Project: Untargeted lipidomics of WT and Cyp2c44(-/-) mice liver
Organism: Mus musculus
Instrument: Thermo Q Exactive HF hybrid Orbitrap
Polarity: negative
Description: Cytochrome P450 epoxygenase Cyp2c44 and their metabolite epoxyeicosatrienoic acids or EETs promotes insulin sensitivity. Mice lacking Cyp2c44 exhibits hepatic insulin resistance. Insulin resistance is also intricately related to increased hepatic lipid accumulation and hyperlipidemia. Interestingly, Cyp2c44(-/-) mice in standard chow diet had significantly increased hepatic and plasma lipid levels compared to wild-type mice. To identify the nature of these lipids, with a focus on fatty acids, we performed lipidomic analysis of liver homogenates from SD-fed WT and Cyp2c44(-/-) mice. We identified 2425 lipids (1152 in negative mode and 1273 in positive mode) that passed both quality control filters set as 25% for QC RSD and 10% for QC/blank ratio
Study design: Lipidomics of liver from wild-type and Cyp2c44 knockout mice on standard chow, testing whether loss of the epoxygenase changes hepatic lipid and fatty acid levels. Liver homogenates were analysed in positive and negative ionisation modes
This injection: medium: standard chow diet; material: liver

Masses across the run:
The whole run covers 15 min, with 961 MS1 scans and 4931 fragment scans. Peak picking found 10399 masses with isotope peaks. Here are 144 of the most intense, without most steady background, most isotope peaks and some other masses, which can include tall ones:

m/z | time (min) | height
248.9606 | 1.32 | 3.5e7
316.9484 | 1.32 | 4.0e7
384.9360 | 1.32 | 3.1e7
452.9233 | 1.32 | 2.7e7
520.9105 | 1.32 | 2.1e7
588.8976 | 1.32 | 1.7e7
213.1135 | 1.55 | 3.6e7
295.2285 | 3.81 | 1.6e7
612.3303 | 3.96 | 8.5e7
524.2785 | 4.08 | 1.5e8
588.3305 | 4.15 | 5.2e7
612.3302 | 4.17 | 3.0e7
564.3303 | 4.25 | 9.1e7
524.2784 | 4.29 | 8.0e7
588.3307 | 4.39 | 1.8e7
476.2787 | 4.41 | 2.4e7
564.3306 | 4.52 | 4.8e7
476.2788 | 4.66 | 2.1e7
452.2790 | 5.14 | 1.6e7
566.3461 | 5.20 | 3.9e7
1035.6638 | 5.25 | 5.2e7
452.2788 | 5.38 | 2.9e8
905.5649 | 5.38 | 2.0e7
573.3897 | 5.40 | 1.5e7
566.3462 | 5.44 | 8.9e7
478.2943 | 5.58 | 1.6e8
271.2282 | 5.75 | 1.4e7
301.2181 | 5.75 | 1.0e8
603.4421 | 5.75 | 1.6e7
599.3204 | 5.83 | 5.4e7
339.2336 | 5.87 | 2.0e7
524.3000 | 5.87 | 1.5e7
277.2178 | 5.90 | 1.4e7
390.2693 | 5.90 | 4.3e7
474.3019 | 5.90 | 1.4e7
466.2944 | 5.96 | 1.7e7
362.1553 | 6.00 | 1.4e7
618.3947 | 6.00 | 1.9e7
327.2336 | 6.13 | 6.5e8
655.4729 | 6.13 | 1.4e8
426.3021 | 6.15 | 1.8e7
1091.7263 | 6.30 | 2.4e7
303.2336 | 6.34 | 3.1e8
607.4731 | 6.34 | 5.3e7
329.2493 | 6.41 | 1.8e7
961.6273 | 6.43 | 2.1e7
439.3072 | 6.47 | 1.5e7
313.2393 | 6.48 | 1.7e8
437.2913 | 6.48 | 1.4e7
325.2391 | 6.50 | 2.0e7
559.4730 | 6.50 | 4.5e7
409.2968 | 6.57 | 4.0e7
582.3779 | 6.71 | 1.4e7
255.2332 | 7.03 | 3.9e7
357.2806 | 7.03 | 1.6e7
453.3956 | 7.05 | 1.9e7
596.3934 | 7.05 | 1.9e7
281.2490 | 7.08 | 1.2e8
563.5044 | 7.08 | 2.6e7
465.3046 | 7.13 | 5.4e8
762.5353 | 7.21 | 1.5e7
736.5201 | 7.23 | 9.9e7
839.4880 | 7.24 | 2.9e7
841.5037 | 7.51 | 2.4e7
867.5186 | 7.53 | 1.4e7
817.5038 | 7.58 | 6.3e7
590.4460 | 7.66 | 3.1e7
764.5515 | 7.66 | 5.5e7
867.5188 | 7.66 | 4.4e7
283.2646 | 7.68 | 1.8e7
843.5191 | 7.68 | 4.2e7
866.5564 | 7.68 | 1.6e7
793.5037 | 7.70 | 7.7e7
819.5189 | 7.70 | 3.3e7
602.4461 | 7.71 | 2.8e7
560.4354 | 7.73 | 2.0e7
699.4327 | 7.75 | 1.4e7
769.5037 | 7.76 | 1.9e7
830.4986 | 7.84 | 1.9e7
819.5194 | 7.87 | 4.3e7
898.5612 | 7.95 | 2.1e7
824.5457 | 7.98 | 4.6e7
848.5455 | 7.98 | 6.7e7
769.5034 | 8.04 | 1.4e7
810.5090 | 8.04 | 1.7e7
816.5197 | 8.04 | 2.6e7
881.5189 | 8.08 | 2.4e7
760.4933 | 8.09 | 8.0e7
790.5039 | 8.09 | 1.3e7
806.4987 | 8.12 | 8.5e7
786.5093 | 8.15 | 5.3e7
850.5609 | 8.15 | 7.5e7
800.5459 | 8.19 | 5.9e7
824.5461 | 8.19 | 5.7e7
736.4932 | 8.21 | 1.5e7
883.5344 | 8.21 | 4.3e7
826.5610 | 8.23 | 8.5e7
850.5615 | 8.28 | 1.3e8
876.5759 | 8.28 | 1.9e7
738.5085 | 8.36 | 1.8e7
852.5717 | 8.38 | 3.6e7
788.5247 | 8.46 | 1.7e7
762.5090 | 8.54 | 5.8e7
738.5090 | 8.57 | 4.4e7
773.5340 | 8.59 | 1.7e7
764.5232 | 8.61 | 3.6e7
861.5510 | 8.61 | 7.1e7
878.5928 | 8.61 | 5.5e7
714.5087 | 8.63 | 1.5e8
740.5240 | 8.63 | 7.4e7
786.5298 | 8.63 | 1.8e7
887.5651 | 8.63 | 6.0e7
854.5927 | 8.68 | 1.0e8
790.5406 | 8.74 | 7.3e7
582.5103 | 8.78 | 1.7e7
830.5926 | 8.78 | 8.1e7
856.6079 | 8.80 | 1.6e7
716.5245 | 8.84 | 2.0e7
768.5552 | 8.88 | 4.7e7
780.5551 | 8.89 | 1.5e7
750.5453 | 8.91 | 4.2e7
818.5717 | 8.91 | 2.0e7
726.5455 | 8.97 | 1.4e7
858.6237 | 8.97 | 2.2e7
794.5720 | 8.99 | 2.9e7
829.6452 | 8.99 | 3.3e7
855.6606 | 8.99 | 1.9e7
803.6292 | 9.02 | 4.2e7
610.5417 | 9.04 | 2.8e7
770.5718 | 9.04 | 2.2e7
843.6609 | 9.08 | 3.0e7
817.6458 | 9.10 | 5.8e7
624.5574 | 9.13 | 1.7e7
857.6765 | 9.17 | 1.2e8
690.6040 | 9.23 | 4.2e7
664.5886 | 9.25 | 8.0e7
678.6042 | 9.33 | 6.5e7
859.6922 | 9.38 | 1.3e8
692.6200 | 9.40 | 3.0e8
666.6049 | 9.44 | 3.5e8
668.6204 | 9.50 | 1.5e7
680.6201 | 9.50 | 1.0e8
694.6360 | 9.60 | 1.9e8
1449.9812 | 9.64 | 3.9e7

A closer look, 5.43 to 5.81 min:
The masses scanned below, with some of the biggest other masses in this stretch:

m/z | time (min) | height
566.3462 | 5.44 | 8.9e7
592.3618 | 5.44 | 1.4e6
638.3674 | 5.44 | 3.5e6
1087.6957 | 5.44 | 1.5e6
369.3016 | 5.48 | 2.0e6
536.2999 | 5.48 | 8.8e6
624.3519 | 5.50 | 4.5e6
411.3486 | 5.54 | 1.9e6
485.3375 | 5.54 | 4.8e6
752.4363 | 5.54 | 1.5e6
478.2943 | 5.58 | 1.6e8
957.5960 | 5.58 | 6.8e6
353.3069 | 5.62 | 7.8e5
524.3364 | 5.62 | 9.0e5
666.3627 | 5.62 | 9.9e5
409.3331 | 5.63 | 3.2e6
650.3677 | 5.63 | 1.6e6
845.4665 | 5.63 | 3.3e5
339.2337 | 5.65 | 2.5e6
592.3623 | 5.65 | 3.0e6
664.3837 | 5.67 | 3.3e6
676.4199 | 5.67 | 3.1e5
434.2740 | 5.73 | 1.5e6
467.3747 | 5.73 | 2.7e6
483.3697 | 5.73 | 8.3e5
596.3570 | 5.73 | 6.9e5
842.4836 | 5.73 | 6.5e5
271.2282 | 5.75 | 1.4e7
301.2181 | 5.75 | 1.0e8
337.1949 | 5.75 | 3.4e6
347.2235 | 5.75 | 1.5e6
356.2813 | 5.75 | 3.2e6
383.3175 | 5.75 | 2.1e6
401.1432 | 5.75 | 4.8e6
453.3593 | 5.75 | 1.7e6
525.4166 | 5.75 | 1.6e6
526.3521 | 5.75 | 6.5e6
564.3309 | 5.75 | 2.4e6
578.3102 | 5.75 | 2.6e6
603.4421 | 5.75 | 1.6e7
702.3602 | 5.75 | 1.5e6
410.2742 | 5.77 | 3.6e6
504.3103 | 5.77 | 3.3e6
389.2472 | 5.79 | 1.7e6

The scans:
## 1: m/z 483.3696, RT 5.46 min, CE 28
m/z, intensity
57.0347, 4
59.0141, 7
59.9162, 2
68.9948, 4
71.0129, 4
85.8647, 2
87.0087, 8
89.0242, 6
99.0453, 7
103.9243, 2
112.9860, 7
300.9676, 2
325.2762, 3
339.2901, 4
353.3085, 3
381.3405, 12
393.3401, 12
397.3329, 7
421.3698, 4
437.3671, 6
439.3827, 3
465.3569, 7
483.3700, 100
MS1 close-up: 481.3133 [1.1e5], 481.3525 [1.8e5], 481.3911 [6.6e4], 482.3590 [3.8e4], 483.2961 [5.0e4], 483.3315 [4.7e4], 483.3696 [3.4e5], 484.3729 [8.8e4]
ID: Ion formula probably C28H51O6-. A better scan would help confirm this.

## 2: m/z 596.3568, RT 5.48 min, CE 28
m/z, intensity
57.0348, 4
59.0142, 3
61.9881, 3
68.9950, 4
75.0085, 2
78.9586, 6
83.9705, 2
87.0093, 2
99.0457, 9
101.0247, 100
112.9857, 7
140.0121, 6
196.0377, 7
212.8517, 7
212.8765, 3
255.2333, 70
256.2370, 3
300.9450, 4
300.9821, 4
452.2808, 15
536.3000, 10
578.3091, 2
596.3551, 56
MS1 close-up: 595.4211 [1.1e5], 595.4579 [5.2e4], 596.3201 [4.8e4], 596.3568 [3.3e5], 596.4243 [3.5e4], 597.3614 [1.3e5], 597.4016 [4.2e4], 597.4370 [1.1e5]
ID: By mass alone: 101.0247 C4H5O3-, 99.0457 C5H7O2-. Formula: undetermined. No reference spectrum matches.

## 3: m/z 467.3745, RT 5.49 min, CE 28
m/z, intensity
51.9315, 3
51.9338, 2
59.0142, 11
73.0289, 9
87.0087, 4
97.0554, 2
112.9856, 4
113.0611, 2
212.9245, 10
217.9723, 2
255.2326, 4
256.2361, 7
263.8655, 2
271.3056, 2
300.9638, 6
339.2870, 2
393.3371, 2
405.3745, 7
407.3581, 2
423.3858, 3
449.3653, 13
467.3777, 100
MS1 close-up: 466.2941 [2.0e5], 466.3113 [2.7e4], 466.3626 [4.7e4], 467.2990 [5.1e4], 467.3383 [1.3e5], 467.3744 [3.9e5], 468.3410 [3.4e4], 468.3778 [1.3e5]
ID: Ion formula probably C28H51O5-. Confidence 0.51.
Peaks:
  m/z 59.0142 C2H3O2-
  m/z 73.0289 C3H5O2-
  m/z 87.0087 C3H3O3-
  m/z 113.0611 C6H9O2-
  m/z 255.2326 C16H31O2-
  m/z 393.3371 C25H45O3-
  m/z 405.3745 C27H49O2-
  m/z 423.3858 C27H51O3-
  m/z 449.3653 C28H49O4-
  m/z 467.3777 precursor

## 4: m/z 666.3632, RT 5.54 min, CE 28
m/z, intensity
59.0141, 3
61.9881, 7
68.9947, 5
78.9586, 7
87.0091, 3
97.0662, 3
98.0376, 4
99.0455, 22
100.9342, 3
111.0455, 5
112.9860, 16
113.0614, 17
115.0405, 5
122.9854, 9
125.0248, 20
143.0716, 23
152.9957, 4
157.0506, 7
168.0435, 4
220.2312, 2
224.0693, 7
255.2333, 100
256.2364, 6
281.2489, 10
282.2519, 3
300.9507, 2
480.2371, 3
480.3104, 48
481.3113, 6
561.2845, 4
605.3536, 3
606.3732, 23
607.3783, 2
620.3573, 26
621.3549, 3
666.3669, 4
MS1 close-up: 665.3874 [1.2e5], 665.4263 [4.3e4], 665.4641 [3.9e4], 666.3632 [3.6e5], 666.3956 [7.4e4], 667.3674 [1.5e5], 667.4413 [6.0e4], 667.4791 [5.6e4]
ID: Composition C31H57NO12P-; not identified further. Confidence 1.00.
Peaks:
  m/z 78.9586 O3P-
  m/z 99.0455 C5H7O2-
  m/z 111.0455 C6H7O2-
  m/z 113.0614 C6H9O2-
  m/z 115.0405 C5H7O3-
  m/z 122.9854 C2H4O4P-
  m/z 125.0248 C6H5O3-
  m/z 143.0716 C7H11O3-
  m/z 152.9957 C3H6O5P-
  m/z 157.0506 C7H9O4-
  m/z 224.0693 C7H15NO5P-
  m/z 255.2333 C16H31O2-
  m/z 281.2489 C18H33O2-
  m/z 480.3104 C23H47NO7P-
  m/z 561.2845 C27H46O10P-
  m/z 620.3573 C30H55NO10P-
  m/z 666.3669 precursor

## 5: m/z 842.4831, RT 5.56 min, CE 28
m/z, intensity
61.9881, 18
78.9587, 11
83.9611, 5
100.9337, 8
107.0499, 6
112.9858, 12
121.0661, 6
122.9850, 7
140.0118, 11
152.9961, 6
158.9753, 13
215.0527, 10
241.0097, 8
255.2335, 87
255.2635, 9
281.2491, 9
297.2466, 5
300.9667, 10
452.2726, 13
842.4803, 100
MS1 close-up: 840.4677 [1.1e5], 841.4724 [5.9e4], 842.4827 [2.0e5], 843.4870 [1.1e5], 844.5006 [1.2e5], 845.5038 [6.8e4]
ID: Ion formula probably C43H73NO13P-. Confidence 0.75.
Peaks:
  m/z 78.9587 O3P-
  m/z 107.0499 C7H7O-
  m/z 121.0661 C8H9O-
  m/z 122.9850 C2H4O4P-
  m/z 140.0118 C2H7NO4P-
  m/z 152.9961 C3H6O5P-
  m/z 255.2335 C16H31O2-
  m/z 281.2491 C18H33O2-
  m/z 842.4803 precursor

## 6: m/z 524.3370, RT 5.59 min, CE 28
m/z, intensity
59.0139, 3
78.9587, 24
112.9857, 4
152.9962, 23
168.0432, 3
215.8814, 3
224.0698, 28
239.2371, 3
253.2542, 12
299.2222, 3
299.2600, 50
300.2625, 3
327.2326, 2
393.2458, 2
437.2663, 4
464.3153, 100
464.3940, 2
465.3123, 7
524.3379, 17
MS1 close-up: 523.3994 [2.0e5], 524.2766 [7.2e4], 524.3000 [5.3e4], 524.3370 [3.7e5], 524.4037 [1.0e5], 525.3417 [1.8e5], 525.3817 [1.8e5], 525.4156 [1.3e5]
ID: Composition C25H51NO8P-; not identified further. Confidence 0.99.
Peaks:
  m/z 78.9587 O3P-
  m/z 152.9962 C3H6O5P-
  m/z 224.0698 C7H15NO5P-
  m/z 253.2542 C17H33O-
  m/z 299.2600 C18H35O3-
  m/z 464.3153 C23H47NO6P-
  m/z 524.3379 precursor

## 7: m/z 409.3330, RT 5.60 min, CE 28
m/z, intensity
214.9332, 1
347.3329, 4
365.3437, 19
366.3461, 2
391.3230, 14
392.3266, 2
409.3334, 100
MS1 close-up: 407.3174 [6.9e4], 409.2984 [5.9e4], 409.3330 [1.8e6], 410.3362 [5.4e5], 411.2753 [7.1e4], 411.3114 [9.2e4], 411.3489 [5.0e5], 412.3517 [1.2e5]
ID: Ion C25H45O4-, likely [M-H]- of C25H46O4; structure open. Confidence 0.98.
Peaks:
  m/z 347.3329 C24H43O-
  m/z 365.3437 C24H45O2-
  m/z 391.3230 C25H43O3-
  m/z 409.3334 precursor

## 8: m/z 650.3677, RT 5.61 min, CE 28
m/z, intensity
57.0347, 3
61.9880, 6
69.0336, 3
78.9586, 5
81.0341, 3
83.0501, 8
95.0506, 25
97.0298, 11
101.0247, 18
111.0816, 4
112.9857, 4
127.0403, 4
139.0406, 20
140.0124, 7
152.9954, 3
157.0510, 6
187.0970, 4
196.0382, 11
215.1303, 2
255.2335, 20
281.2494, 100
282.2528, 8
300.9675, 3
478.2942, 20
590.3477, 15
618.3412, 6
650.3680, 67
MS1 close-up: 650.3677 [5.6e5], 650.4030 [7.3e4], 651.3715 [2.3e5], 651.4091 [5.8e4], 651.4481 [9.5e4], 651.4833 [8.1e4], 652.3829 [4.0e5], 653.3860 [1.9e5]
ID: Composition C31H57NO11P-; not identified further. Confidence 0.96. Likely class: Glycerophospholipids.
Peaks:
  m/z 78.9586 O3P-
  m/z 83.0501 C5H7O-
  m/z 95.0506 C6H7O-
  m/z 97.0298 C5H5O2-
  m/z 101.0247 C4H5O3-
  m/z 111.0816 C7H11O-
  m/z 139.0406 C7H7O3-
  m/z 140.0124 C2H7NO4P-
  m/z 157.0510 C7H9O4-
  m/z 187.0970 C9H15O4-
  m/z 196.0382 C5H11NO5P-
  m/z 255.2335 C16H31O2-
  m/z 281.2494 C18H33O2-
  m/z 478.2942 C23H45NO7P-
  m/z 590.3477 C29H53NO9P-
  m/z 618.3412 C30H53NO10P-
  m/z 650.3680 precursor

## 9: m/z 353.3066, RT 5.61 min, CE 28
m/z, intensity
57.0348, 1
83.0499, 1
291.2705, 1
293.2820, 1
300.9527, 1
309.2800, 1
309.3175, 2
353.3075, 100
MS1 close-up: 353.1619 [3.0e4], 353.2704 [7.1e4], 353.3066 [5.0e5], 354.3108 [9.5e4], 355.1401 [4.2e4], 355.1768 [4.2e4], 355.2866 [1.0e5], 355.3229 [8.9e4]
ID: Composition C22H41O3-; not identified further. Confidence 1.00.
Peaks:
  m/z 57.0348 C3H5O-
  m/z 83.0499 C5H7O-
  m/z 291.2705 C20H35O-
  m/z 309.2800 C20H37O2-
  m/z 309.3175 C21H41O-
  m/z 353.3075 precursor

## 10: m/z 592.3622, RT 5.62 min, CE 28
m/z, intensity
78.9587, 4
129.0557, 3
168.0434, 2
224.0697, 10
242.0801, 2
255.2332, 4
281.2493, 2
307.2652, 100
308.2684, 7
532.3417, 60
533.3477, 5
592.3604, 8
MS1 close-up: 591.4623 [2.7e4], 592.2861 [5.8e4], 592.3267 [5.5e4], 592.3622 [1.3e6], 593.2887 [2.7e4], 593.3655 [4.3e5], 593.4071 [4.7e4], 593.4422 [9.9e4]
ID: Lipid: LPC 20:2 (C28H54NO7P, [M+HCOO]-).
Peaks:
  m/z 224.0697 C7H15NO5P-
  m/z 255.2332 C16H31O2-
  m/z 307.2652 C20H35O2-
  m/z 532.3417 C27H51NO7P-
  m/z 592.3604 precursor

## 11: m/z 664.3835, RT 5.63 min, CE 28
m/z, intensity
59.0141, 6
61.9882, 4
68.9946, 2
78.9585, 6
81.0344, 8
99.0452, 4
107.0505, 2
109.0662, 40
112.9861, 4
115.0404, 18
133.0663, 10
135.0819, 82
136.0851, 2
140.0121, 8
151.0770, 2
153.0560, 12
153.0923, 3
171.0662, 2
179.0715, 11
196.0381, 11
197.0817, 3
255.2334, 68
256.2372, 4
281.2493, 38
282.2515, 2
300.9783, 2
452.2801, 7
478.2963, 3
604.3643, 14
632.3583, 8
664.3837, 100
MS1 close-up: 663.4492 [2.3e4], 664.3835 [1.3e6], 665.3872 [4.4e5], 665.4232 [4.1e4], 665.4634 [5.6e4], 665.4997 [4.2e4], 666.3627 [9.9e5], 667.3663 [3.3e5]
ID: Composition C32H59NO11P-; not identified further. Confidence 0.95. Likely class: Glycerophospholipids.
Peaks:
  m/z 59.0141 C2H3O2-
  m/z 78.9585 O3P-
  m/z 81.0344 C5H5O-
  m/z 99.0452 C5H7O2-
  m/z 109.0662 C7H9O-
  m/z 115.0404 C5H7O3-
  m/z 133.0663 C9H9O-
  m/z 135.0819 C9H11O-
  m/z 140.0121 C2H7NO4P-
  m/z 153.0560 C8H9O3-
  m/z 179.0715 C10H11O3-
  m/z 196.0381 C5H11NO5P-
  m/z 197.0817 C10H13O4-
  m/z 255.2334 C16H31O2-
  m/z 281.2493 C18H33O2-
  m/z 452.2801 C21H43NO7P-
  m/z 604.3643 C30H55NO9P-
  m/z 632.3583 C31H55NO10P-
  m/z 664.3837 precursor

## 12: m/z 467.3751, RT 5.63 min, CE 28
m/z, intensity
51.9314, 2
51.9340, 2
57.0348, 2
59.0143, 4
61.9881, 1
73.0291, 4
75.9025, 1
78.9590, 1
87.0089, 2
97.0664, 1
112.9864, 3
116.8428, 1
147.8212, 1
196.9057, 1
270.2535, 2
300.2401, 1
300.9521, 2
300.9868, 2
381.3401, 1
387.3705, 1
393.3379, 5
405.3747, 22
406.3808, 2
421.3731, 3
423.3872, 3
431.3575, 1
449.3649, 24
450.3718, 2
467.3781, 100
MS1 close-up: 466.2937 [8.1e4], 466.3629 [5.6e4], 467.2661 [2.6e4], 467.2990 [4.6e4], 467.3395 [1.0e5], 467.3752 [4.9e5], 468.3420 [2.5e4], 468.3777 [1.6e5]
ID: Losses from the precursor: H2O to 449.3649. Ranked ion formulas (unconfirmed): C28H51O5-, score 0.96. If right, neutral C28H52O5, [M-H]-. Assuming C28H51O5-: peaks explained: 449.3649 C28H49O4-, 405.3747 C27H49O2-, 393.3379 C25H45O3-, 97.0664 C6H9O-, 87.0089 C3H3O3-, 73.0291 C3H5O2-, 59.0143 C2H3O2-, 57.0348 C3H5O-. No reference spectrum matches.

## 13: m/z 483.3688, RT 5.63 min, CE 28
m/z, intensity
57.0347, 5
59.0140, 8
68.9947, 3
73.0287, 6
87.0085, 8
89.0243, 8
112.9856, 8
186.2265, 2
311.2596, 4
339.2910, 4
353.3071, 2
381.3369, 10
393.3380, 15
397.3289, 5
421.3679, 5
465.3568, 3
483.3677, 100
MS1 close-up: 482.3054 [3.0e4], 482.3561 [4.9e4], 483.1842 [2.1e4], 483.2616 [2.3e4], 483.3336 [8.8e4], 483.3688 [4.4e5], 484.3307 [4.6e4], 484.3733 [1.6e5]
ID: Ion formula probably C28H51O6-. A better scan would help confirm this. Confidence 0.78.
Peaks:
  m/z 57.0347 C3H5O-
  m/z 59.0140 C2H3O2-
  m/z 73.0287 C3H5O2-
  m/z 87.0085 C3H3O3-
  m/z 89.0243 C3H5O3-
  m/z 311.2596 C19H35O3-
  m/z 339.2910 C21H39O3-
  m/z 353.3071 C22H41O3-
  m/z 381.3369 C24H45O3-
  m/z 393.3380 C25H45O3-
  m/z 421.3679 C27H49O3-
  m/z 483.3677 precursor

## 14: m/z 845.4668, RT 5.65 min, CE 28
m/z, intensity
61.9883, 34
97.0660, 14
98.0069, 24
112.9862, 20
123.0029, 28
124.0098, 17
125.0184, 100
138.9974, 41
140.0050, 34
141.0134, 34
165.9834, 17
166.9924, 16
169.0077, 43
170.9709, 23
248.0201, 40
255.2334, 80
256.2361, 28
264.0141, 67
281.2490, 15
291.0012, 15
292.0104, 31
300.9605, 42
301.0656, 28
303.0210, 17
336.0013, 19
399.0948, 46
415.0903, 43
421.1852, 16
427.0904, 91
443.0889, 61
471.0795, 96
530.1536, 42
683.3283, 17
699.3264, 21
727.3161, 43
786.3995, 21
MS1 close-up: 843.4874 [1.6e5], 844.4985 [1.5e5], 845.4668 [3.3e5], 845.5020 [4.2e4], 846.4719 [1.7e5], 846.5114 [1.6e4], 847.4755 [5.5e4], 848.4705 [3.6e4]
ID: By mass alone: 97.0660 C6H9O-. Formula: undetermined. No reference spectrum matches.

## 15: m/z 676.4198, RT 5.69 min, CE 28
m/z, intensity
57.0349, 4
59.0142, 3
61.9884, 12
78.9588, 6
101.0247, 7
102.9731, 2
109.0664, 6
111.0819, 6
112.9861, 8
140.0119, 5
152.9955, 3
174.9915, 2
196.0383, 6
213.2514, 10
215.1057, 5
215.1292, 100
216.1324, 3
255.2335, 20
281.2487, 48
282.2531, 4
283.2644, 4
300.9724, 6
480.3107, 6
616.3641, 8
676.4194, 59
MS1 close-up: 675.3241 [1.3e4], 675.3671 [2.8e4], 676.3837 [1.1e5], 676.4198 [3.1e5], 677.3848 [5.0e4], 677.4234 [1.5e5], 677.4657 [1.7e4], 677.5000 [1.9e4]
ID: Composition C34H63NO10P-; not identified further. Confidence 0.97.
Peaks:
  m/z 78.9588 O3P-
  m/z 101.0247 C4H5O3-
  m/z 109.0664 C7H9O-
  m/z 111.0819 C7H11O-
  m/z 140.0119 C2H7NO4P-
  m/z 196.0383 C5H11NO5P-
  m/z 215.1057 C7H20O5P-
  m/z 215.1292 C11H19O4-
  m/z 255.2335 C16H31O2-
  m/z 281.2487 C18H33O2-
  m/z 283.2644 C18H35O2-
  m/z 480.3107 C23H47NO7P-
  m/z 616.3641 C31H55NO9P-
  m/z 676.4194 precursor

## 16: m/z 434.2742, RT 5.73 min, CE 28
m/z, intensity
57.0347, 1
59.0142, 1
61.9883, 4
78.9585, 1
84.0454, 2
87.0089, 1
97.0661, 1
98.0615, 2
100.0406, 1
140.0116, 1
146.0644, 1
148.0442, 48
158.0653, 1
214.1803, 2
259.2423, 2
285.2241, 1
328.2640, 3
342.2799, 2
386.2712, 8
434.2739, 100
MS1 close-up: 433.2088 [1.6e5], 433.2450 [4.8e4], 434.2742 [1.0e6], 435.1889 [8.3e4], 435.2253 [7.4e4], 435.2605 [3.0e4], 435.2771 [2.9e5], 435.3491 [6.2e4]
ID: Ion C25H40NO3S-, likely [M-H]- of C25H41NO3S; structure open. Confidence 0.95. Likely class: Carboxylic acids and derivatives.
Peaks:
  m/z 148.0442 C5H10NO2S-
  m/z 328.2640 C22H34NO-
  m/z 386.2712 C24H36NO3-
  m/z 434.2739 precursor

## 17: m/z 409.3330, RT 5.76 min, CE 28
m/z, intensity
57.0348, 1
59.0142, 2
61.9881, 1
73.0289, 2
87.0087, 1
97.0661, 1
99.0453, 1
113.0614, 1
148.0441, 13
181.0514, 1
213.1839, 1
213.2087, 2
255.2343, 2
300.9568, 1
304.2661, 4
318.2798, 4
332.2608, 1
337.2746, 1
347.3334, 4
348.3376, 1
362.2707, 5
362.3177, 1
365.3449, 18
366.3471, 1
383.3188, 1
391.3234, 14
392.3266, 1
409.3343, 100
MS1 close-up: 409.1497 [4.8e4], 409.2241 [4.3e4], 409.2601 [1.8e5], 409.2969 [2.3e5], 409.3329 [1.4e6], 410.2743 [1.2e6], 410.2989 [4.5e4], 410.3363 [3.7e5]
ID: Ion formula probably C25H45O4-. May be an in-source fragment.

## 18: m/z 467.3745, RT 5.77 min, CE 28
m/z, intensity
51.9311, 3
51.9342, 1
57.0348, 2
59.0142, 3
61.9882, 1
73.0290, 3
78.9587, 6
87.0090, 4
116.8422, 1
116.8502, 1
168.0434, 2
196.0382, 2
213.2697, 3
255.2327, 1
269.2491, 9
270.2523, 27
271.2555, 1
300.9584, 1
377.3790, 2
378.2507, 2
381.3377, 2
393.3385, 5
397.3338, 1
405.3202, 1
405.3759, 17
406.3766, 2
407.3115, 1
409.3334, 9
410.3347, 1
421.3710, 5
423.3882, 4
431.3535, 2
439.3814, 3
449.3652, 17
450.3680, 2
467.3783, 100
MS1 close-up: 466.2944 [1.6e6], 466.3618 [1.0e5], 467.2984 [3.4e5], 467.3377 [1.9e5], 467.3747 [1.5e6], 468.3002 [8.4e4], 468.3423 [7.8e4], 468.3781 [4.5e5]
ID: Losses from the precursor: H2O to 449.3652. By mass alone: 87.0090 C3H3O3-, 73.0290 C3H5O2-, 59.0142 C2H3O2-, 57.0348 C3H5O-. Formula: undetermined. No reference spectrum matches.

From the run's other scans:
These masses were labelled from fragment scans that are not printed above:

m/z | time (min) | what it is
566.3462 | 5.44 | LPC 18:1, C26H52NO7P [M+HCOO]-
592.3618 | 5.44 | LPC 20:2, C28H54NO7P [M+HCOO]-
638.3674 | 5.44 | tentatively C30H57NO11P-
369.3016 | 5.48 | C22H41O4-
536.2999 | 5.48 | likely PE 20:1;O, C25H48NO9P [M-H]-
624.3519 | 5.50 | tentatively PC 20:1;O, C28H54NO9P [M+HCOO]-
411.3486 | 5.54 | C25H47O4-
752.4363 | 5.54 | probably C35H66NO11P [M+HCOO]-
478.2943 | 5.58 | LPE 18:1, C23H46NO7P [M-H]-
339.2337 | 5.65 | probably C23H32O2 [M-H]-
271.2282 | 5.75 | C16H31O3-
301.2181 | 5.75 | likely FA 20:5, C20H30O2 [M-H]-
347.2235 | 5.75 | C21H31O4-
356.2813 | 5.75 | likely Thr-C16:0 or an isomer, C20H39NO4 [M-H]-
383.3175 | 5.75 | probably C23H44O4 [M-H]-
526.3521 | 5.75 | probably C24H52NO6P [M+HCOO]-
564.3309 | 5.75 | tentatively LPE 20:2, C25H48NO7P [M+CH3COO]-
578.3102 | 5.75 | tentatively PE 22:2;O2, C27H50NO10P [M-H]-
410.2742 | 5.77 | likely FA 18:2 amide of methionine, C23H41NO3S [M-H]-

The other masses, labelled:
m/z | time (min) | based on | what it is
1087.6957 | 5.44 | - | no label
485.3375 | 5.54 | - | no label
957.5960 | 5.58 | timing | probably [2M-H]- of the molecule that gives 478.2943 (LPE 18:1)
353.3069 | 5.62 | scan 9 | C22H41O3-
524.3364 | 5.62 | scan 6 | C25H51NO8P-
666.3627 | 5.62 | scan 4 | C31H57NO12P-
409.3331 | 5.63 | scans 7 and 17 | probably C25H46O4 [M-H]-
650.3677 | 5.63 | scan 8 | C31H57NO11P-
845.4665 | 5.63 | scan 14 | no label
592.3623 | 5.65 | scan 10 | LPC 20:2, C28H54NO7P [M+HCOO]-
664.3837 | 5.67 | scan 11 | C32H59NO11P-
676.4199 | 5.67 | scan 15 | C34H63NO10P-
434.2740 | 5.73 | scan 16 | probably C25H41NO3S [M-H]-
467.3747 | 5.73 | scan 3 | tentatively C28H51O5-
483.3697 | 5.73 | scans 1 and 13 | tentatively C28H51O6-
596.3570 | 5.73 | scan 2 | no label
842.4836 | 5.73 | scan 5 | tentatively C43H73NO13P-
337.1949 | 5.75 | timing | probably [M+Cl]- of the molecule that gives 301.2181 (likely FA 20:5)
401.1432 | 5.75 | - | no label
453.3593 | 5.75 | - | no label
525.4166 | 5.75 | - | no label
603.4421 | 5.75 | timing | probably [2M-H]- of the molecule that gives 301.2181 (likely FA 20:5)
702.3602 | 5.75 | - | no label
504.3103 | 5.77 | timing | probably [M-H]- of the molecule that gives 564.3309 (tentatively LPE 20:2)
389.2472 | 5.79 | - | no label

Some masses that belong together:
- At 5.58 min, 2 masses probably come from one molecule, LPE 18:1 (C23H46NO7P): 478.2943 [M-H]- and 957.5960 [2M-H]-.
- At 5.75 min, 3 masses probably come from one molecule, likely FA 20:5 (C20H30O2): 301.2181 [M-H]-, 337.1949 [M+Cl]- and 603.4421 [2M-H]-.
- At 5.75 min, 2 masses probably come from one molecule, tentatively LPE 20:2 (C25H48NO7P): 564.3309 [M+CH3COO]- and 504.3103 [M-H]-.